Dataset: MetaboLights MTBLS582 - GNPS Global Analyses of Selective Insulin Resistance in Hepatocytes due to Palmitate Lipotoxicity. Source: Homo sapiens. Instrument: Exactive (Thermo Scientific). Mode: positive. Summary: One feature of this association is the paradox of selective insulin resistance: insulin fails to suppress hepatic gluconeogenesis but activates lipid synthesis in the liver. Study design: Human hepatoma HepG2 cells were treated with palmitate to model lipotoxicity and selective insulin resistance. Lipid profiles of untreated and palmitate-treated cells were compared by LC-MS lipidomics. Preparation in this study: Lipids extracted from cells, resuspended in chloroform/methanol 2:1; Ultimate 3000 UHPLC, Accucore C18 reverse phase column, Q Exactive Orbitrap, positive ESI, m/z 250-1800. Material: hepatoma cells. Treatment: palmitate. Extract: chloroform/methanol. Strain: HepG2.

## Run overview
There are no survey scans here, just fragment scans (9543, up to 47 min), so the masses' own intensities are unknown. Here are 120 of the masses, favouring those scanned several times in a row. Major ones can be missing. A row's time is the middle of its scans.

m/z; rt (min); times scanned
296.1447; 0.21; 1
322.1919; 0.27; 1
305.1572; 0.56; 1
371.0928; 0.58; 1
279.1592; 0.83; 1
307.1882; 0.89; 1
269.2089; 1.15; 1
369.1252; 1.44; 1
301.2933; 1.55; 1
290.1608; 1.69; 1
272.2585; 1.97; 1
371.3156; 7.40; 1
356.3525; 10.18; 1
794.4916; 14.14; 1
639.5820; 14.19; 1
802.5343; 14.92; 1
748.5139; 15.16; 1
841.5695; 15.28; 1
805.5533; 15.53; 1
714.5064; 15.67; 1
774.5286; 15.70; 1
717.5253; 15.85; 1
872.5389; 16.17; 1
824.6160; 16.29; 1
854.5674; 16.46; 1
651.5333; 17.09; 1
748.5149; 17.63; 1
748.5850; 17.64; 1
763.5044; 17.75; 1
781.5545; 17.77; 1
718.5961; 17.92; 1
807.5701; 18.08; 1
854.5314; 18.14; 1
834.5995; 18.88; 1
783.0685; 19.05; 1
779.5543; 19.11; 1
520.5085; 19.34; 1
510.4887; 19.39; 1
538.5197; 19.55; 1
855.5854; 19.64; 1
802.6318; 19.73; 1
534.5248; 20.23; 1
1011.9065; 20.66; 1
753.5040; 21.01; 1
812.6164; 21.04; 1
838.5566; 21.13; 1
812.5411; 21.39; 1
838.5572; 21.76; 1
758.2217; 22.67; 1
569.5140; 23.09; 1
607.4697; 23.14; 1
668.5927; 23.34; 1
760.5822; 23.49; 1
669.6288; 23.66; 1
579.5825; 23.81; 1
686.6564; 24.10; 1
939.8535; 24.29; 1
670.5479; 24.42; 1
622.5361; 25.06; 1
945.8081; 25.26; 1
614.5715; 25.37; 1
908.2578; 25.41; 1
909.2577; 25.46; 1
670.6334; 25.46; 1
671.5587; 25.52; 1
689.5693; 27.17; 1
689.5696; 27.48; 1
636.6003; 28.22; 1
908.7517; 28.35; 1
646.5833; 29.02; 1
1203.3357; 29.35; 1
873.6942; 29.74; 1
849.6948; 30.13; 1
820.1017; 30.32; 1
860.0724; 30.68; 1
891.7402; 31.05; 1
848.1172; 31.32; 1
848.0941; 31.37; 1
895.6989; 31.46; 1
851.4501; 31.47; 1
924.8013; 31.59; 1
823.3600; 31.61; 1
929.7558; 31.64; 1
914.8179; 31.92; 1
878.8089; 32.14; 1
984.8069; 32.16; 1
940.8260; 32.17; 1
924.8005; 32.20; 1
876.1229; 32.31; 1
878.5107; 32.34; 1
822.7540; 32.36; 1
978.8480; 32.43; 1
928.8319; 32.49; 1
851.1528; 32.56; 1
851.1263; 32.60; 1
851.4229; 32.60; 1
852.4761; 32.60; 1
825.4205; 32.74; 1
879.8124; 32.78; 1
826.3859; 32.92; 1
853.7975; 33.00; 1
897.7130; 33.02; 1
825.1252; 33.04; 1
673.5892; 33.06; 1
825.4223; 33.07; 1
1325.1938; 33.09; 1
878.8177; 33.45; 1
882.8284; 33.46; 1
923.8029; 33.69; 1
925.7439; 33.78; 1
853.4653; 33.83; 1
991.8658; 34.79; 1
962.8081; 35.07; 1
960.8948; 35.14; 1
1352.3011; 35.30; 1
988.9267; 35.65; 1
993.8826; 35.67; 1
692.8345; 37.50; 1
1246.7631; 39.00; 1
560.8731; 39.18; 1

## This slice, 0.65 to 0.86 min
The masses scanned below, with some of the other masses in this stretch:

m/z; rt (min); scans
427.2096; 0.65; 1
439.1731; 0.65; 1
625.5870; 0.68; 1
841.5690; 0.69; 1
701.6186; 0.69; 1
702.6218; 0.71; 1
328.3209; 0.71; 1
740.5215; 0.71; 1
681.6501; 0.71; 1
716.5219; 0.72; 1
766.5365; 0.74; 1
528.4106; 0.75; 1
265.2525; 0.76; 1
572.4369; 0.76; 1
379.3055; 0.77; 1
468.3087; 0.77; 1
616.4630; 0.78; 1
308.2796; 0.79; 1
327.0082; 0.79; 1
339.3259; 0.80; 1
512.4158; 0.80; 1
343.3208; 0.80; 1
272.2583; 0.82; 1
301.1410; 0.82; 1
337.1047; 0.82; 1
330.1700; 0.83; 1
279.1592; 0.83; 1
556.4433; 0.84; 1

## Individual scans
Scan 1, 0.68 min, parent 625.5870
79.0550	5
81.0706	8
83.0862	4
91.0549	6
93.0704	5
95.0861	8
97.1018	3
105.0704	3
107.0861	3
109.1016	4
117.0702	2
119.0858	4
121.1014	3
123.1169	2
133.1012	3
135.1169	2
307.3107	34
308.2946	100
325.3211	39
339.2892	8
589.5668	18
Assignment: The ion is C38H77N2O4+.

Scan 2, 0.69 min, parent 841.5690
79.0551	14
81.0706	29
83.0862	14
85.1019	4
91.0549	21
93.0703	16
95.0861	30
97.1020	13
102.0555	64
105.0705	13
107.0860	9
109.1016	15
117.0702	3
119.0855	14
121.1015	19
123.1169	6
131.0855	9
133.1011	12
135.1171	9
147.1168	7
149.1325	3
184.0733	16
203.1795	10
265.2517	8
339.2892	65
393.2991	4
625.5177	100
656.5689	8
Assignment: Ion formula probably C45H82N2O10P+. This ion alone may not settle the call. Estimated probability 0.69.
Fragment ions: 79.0551 C6H7+; 81.0706 C6H9+; 83.0862 C6H11+; 91.0549 C7H7+; 93.0703 C7H9+; 95.0861 C7H11+; 97.1020 C7H13+; 102.0555 C4H8NO2+; 105.0705 C8H9+; 107.0860 C8H11+; 109.1016 C8H13+; 119.0855 C9H11+; 121.1015 C9H13+; 123.1169 C9H15+; 131.0855 C10H11+; 133.1011 C10H13+; 135.1171 C10H15+; 147.1168 C11H15+; 184.0733 C5H15NO4P+; 203.1795 C15H23+

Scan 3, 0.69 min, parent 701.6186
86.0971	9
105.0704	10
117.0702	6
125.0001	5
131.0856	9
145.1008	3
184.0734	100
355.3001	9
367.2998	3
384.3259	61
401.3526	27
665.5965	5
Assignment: By mass alone: 131.0856 C10H11+, 117.0702 C9H9+, 105.0704 C8H9+, 86.0971 C5H12N+. No confident formula. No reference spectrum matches.

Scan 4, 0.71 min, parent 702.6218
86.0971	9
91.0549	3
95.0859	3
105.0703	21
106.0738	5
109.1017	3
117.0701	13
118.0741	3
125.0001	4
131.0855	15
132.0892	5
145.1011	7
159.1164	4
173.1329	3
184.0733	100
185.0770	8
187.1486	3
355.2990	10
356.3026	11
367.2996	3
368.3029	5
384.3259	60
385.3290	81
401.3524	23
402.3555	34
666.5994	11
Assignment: By mass alone: 117.0701 C9H9+, 105.0703 C8H9+, 86.0971 C5H12N+. No confident formula. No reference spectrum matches.

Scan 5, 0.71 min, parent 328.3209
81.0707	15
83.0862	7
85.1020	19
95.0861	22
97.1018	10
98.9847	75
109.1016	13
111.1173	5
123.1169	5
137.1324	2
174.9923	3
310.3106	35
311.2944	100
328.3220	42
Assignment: The ion is C20H42NO2+.

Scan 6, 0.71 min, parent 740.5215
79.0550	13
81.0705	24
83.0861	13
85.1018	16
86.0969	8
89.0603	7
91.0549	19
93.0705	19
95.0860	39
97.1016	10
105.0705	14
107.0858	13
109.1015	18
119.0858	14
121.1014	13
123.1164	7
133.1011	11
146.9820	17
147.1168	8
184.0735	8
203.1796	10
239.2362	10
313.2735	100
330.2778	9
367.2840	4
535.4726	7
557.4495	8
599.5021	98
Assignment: The ion is C41H75NO8P+. Estimated probability 1.00.
Fragment ions: 79.0550 C6H7+; 81.0705 C6H9+; 83.0861 C6H11+; 85.1018 C6H13+; 86.0969 C5H12N+; 91.0549 C7H7+; 93.0705 C7H9+; 95.0860 C7H11+; 97.1016 C7H13+; 105.0705 C8H9+; 107.0858 C8H11+; 109.1015 C8H13+; 119.0858 C9H11+; 121.1014 C9H13+; 123.1164 C9H15+; 133.1011 C10H13+; 147.1168 C11H15+; 184.0735 C5H15NO4P+; 203.1796 C15H23+; 535.4726 C34H63O4+

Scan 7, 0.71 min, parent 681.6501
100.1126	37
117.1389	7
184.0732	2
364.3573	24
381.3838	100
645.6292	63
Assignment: The ion is C42H85N2O4+.

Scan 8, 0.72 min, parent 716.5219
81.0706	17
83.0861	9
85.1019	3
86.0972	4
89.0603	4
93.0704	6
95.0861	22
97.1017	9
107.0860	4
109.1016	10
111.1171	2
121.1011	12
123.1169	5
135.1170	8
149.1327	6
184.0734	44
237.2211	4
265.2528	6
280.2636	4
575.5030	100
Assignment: The ion is C39H75NO8P+. Estimated probability 1.00.
Fragment ions: 81.0706 C6H9+; 83.0861 C6H11+; 93.0704 C7H9+; 95.0861 C7H11+; 97.1017 C7H13+; 107.0860 C8H11+; 109.1016 C8H13+; 121.1011 C9H13+; 123.1169 C9H15+; 135.1170 C10H15+; 149.1327 C11H17+; 184.0734 C5H15NO4P+; 265.2528 C18H33O+

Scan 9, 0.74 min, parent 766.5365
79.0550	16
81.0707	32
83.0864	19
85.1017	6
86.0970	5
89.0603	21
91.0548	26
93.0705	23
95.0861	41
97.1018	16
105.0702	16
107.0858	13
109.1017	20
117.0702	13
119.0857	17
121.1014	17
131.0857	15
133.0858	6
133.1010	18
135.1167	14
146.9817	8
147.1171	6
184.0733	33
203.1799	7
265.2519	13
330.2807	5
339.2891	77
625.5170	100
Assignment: The ion is C43H77NO8P+. Estimated probability 1.00.
Fragment ions: 79.0550 C6H7+; 81.0707 C6H9+; 83.0864 C6H11+; 85.1017 C6H13+; 86.0970 C5H12N+; 91.0548 C7H7+; 93.0705 C7H9+; 95.0861 C7H11+; 97.1018 C7H13+; 105.0702 C8H9+; 107.0858 C8H11+; 109.1017 C8H13+; 117.0702 C9H9+; 119.0857 C9H11+; 121.1014 C9H13+; 131.0857 C10H11+; 133.1010 C10H13+; 135.1167 C10H15+; 147.1171 C11H15+; 184.0733 C5H15NO4P+; 203.1799 C15H23+; 330.2807 C22H36NO+

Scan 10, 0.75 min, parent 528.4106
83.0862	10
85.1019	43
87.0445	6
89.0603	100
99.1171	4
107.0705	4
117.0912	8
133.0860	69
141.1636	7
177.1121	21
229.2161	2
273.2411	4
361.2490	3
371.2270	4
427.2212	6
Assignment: [M+NH4]+ of C26H54O9; a weak lead is CCCCCCCCCCOCCOCCOCCOCCOCCOCCOCCOCCO or something close to it. Estimated probability 0.69.
Fragment ions: 83.0862 C6H11+; 85.1019 C6H13+; 87.0445 C4H7O2+; 89.0603 C4H9O2+; 117.0912 C6H13O2+; 133.0860 C6H13O3+; 141.1636 C10H21+; 177.1121 C8H17O4+

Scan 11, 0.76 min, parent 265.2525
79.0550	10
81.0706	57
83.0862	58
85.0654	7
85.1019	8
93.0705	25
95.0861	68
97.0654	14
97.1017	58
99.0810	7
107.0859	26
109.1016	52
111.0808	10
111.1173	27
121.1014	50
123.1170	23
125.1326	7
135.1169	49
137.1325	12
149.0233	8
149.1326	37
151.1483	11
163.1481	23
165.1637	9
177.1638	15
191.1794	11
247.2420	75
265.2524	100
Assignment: The ion is C18H33O+. Estimated probability 1.00. Likely class: Fatty Acyls. May be an in-source fragment.
Fragment ions: 79.0550 C6H7+; 81.0706 C6H9+; 83.0862 C6H11+; 85.0654 C5H9O+; 85.1019 C6H13+; 93.0705 C7H9+; 95.0861 C7H11+; 97.0654 C6H9O+; 97.1017 C7H13+; 99.0810 C6H11O+; 107.0859 C8H11+; 109.1016 C8H13+; 111.0808 C7H11O+; 111.1173 C8H15+; 121.1014 C9H13+; 123.1170 C9H15+; 125.1326 C9H17+; 135.1169 C10H15+; 137.1325 C10H17+; 149.1326 C11H17+; 151.1483 C11H19+; 163.1481 C12H19+; 165.1637 C12H21+; 177.1638 C13H21+ (C5H12O lost); 191.1794 C14H23+ (C4H10O lost); 265.2524 C18H33O+ (precursor)

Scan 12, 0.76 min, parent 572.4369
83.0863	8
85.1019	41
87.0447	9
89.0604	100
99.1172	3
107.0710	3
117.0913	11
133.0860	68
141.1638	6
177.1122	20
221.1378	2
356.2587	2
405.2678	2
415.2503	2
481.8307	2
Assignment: [M+NH4]+ of C28H58O10; a weak lead is CCCCCCCCCCOCCOCCOCCOCCOCCOCCOCCOCCOCCO or something close to it. Estimated probability 0.52. Likely class: Organooxygen compounds.
Structure candidates for C28H58O10 [M+NH4]+, most likely first: CCCCCCCCCCOCCOCCOCCOCCOCCOCCOCCOCCOCCO: 32%; CC(C)CCCCCCCOCCOCCOCCOCCOCCOCCOCCOCCOCCO: 4%; something else: 64%
Fragment ions: 83.0863 C6H11+; 85.1019 C6H13+; 87.0447 C4H7O2+; 89.0604 C4H9O2+; 117.0913 C6H13O2+; 133.0860 C6H13O3+; 141.1638 C10H21+; 177.1122 C8H17O4+

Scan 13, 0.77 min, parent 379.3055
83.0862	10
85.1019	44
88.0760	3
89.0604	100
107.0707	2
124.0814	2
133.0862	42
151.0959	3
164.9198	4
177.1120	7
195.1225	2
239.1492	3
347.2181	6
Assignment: [M+H]+ of C20H42O6; a weak lead is 2-[2-[2-[2-(2-decoxyethoxy)ethoxy]ethoxy]ethoxy]ethanol, CCCCCCCCCCOCCOCCOCCOCCOCCO or something close to it. Estimated probability 0.51.
Structure candidates for C20H42O6 [M+H]+, most likely first: 2-[2-[2-[2-(2-decoxyethoxy)ethoxy]ethoxy]ethoxy]ethanol, CCCCCCCCCCOCCOCCOCCOCCOCCO: 37%; CCCCCCC(C)CCOCCOCCOCCOCCOCCO: 6%; something else: 57%
Fragment ions: 83.0862 C6H11+; 85.1019 C6H13+; 89.0604 C4H9O2+; 133.0862 C6H13O3+; 177.1120 C8H17O4+

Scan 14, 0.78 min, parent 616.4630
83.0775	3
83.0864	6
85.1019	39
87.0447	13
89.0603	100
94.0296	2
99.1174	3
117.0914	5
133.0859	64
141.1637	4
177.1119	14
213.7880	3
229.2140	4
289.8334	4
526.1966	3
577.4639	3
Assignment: [M+NH4]+ of C30H62O11; a weak lead is CCCCCCCCCCOCCOCCOCCOCCOCCOCCOCCOCCOCCOCCO or something close to it. Estimated probability 0.52. Likely class: Organooxygen compounds.
Structure candidates for C30H62O11 [M+NH4]+, most likely first: CCCCCCCCCCOCCOCCOCCOCCOCCOCCOCCOCCOCCOCCO: 37%; something else: 63%
Fragment ions: 83.0864 C6H11+; 85.1019 C6H13+; 87.0447 C4H7O2+; 89.0603 C4H9O2+; 117.0914 C6H13O2+; 133.0859 C6H13O3+

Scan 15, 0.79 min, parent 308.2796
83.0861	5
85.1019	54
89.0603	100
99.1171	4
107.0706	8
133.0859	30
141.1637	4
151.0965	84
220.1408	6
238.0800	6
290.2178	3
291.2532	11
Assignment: [M+NH4]+ of C16H34O4; a weak lead is 2-[2-(2-decoxyethoxy)ethoxy]ethanol, CCCCCCCCCCOCCOCCOCCO or something close to it. Estimated probability 0.52. Likely class: Organooxygen compounds.
Structure candidates for C16H34O4 [M+NH4]+, most likely first: 2-[2-(2-decoxyethoxy)ethoxy]ethanol, CCCCCCCCCCOCCOCCOCCO: 44%; 2-[2-[2-(8-methylnonoxy)ethoxy]ethoxy]ethanol, CC(C)CCCCCCCOCCOCCOCCO: 11%; something else: 45%
Fragment ions: 83.0861 C6H11+; 85.1019 C6H13+; 99.1171 C7H15+; 107.0706 C4H11O3+; 141.1637 C10H21+; 151.0965 C6H15O4+; 291.2532 C16H35O4+ (NH3 lost)

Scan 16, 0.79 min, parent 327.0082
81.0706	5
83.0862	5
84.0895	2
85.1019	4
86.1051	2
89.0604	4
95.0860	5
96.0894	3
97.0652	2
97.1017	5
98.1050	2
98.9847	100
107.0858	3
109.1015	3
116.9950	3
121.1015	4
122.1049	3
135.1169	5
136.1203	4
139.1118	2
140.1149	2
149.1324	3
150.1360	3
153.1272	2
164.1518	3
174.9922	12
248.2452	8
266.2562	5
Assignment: C9H19Cl3O4P+; most likely C9H18Cl3O4P as [M+H]+. No structure assigned.

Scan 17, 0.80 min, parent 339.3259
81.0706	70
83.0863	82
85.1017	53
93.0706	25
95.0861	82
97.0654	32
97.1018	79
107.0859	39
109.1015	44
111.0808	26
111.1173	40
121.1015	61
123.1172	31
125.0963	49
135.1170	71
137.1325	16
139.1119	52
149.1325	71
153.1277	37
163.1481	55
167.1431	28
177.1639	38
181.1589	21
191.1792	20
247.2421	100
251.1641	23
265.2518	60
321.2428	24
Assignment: The ion is C22H43O2+. Estimated probability 1.00.
Fragment ions: 81.0706 C6H9+; 83.0863 C6H11+; 85.1017 C6H13+; 93.0706 C7H9+; 95.0861 C7H11+; 97.0654 C6H9O+; 97.1018 C7H13+; 107.0859 C8H11+; 109.1015 C8H13+; 111.0808 C7H11O+; 111.1173 C8H15+; 121.1015 C9H13+; 123.1172 C9H15+; 125.0963 C8H13O+; 135.1170 C10H15+; 137.1325 C10H17+; 139.1119 C9H15O+; 149.1325 C11H17+; 153.1277 C10H17O+; 163.1481 C12H19+; 167.1431 C11H19O+; 177.1639 C13H21+; 181.1589 C12H21O+

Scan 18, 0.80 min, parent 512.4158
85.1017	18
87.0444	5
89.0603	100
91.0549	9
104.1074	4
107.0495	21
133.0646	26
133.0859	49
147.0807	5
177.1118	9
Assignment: Ion formula probably C26H58NO8+. The call may need more than this one scan. Estimated probability 0.67.
Structure candidates for C26H54O8 [M+NH4]+, most likely first: Dodecylheptaglycol, CCCCCCCCCCCCOCCOCCOCCOCCOCCOCCOCCO: 45%; something else: 55%
Fragment ions: 85.1017 C6H13+; 87.0444 C4H7O2+; 89.0603 C4H9O2+; 91.0549 C7H7+; 107.0495 C7H7O+; 133.0646 C9H9O+; 133.0859 C6H13O3+; 147.0807 C10H11O+

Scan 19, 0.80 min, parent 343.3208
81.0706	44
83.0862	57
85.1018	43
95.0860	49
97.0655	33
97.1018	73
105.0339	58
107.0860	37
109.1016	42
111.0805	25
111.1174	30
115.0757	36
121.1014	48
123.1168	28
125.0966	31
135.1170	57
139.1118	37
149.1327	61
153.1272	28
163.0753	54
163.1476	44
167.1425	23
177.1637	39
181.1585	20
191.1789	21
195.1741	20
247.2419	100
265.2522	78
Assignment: C21H43O3+; most likely C21H42O3 as [M+H]+. No structure assigned. Estimated probability 0.99. Likely class: Fatty Acyls.
Fragment ions: 81.0706 C6H9+; 83.0862 C6H11+; 85.1018 C6H13+; 95.0860 C7H11+; 97.0655 C6H9O+; 97.1018 C7H13+; 107.0860 C8H11+; 109.1016 C8H13+; 111.0805 C7H11O+; 111.1174 C8H15+; 115.0757 C6H11O2+; 121.1014 C9H13+; 123.1168 C9H15+; 125.0966 C8H13O+; 135.1170 C10H15+; 139.1118 C9H15O+; 149.1327 C11H17+; 153.1272 C10H17O+; 177.1637 C13H21+

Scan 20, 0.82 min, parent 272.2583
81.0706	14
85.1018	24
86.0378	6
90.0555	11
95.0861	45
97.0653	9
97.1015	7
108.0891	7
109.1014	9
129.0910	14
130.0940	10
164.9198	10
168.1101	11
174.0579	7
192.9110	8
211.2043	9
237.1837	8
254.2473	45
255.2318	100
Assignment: [M+H]+ of C16H33NO2; a weak lead is Myristoyl Ethanolamide, CCCCCCCCCCCCCC(=O)NCCO or something close to it.

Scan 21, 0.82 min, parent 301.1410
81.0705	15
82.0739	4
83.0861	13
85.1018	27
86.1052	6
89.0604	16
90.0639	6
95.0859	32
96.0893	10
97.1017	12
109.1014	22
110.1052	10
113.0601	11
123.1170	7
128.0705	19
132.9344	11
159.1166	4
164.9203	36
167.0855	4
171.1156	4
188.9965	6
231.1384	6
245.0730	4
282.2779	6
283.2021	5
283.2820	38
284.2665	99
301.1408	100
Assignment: The ion is C16H22NaO4+. This ion alone may not settle the call.

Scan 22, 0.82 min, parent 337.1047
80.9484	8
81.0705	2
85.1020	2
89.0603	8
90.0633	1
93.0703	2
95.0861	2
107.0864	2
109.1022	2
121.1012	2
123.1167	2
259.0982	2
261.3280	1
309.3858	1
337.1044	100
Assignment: Ion formula probably C18H18NaO5+. The call may need more than this one scan. Estimated probability 0.63.
Fragment ions: 81.0705 C6H9+; 85.1020 C6H13+; 93.0703 C7H9+; 95.0861 C7H11+; 107.0864 C8H11+; 109.1022 C8H13+; 121.1012 C9H13+; 259.0982 C15H15O4+ (C3H3NaO lost); 337.1044 C18H18NaO5+ (precursor)

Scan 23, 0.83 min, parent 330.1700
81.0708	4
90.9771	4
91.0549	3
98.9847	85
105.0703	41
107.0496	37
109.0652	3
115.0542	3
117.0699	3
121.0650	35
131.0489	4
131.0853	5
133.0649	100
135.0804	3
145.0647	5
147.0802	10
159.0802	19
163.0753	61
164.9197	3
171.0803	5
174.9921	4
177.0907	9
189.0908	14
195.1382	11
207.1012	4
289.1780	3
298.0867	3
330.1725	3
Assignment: [M+NH4]+ of C19H20O4; a weak lead is c1cc(OCC2CO2)ccc1Cc1ccc(OCC2CO2)cc1 or something close to it. Estimated probability 0.57.
Structure candidates for C19H20O4 [M+NH4]+, most likely first: c1cc(OCC2CO2)ccc1Cc1ccc(OCC2CO2)cc1: 15%; c1ccc(OCC2CO2)c(Cc2ccccc2OCC2CO2)c1: 12%; c1ccc(OCC2CO2)c(Cc2ccc(OCC3CO3)cc2)c1: 7%; something else: 66%
Fragment ions: 105.0703 C8H9+; 107.0496 C7H7O+; 121.0650 C8H9O+; 131.0853 C10H11+; 133.0649 C9H9O+; 145.0647 C10H9O+; 147.0802 C10H11O+; 159.0802 C11H11O+; 163.0753 C10H11O2+; 171.0803 C12H11O+; 195.1382 C12H19O2+; 330.1725 C19H24NO4+ (precursor)

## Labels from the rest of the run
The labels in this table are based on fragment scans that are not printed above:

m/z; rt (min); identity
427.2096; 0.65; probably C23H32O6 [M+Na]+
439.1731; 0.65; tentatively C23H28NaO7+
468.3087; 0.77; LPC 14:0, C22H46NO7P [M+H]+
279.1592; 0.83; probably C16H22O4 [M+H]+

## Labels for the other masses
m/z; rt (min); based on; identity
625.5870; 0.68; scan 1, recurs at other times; probably C38H77N2O4+ (perhaps background, or a peak's tail)
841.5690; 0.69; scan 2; tentatively C45H82N2O10P+
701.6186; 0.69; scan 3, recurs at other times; unknown (perhaps background, or a peak's tail)
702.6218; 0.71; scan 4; unknown
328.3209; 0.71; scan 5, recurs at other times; probably C20H42NO2+ (perhaps background, or a peak's tail)
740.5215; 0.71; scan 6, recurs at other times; C41H75NO8P+ (perhaps background, or a peak's tail)
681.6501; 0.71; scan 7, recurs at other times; probably C42H85N2O4+ (perhaps background, or a peak's tail)
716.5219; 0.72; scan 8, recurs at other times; C39H75NO8P+ (perhaps background, or a peak's tail)
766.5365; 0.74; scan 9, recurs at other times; C43H77NO8P+ (perhaps background, or a peak's tail)
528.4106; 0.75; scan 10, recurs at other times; tentatively CCCCCCCCCCOCCOCCOCCOCCOCCOCCOCCOCCO or an isomer, C26H54O9 [M+NH4]+, usually a lab contaminant (perhaps background, or a peak's tail)
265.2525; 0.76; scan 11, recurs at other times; C18H33O+ (perhaps background, or a peak's tail)
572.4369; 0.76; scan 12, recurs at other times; tentatively CCCCCCCCCCOCCOCCOCCOCCOCCOCCOCCOCCOCCO or an isomer, C28H58O10 [M+NH4]+, usually a lab contaminant (perhaps background, or a peak's tail)
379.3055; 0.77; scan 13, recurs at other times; tentatively 2-[2-[2-[2-(2-decoxyethoxy)ethoxy]ethoxy]ethoxy]ethanol or an isomer, C20H42O6 [M+H]+, usually a lab contaminant (perhaps background, or a peak's tail)
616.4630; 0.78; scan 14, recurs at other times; tentatively CCCCCCCCCCOCCOCCOCCOCCOCCOCCOCCOCCOCCOCCO or an isomer, C30H62O11 [M+NH4]+, usually a lab contaminant (perhaps background, or a peak's tail)
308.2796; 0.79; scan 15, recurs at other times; tentatively 2-[2-(2-decoxyethoxy)ethoxy]ethanol or an isomer, C16H34O4 [M+NH4]+, usually a lab contaminant (perhaps background, or a peak's tail)
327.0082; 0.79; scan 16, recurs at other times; probably C9H18Cl3O4P [M+H]+ (perhaps background, or a peak's tail)
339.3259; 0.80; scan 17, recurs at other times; C22H43O2+ (perhaps background, or a peak's tail)
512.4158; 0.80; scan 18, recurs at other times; tentatively C26H58NO8+ (perhaps background, or a peak's tail)
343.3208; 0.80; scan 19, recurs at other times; probably C21H42O3 [M+H]+ (perhaps background, or a peak's tail)
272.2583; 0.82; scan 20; tentatively Myristoyl Ethanolamide or an isomer, C16H33NO2 [M+H]+
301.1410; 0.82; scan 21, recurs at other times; probably C16H22NaO4+ (perhaps background, or a peak's tail)
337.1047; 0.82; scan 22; tentatively C18H18NaO5+
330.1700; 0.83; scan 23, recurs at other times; tentatively c1cc(OCC2CO2)ccc1Cc1ccc(OCC2CO2)cc1 or an isomer, C19H20O4 [M+NH4]+, usually a lab contaminant (perhaps background, or a peak's tail)
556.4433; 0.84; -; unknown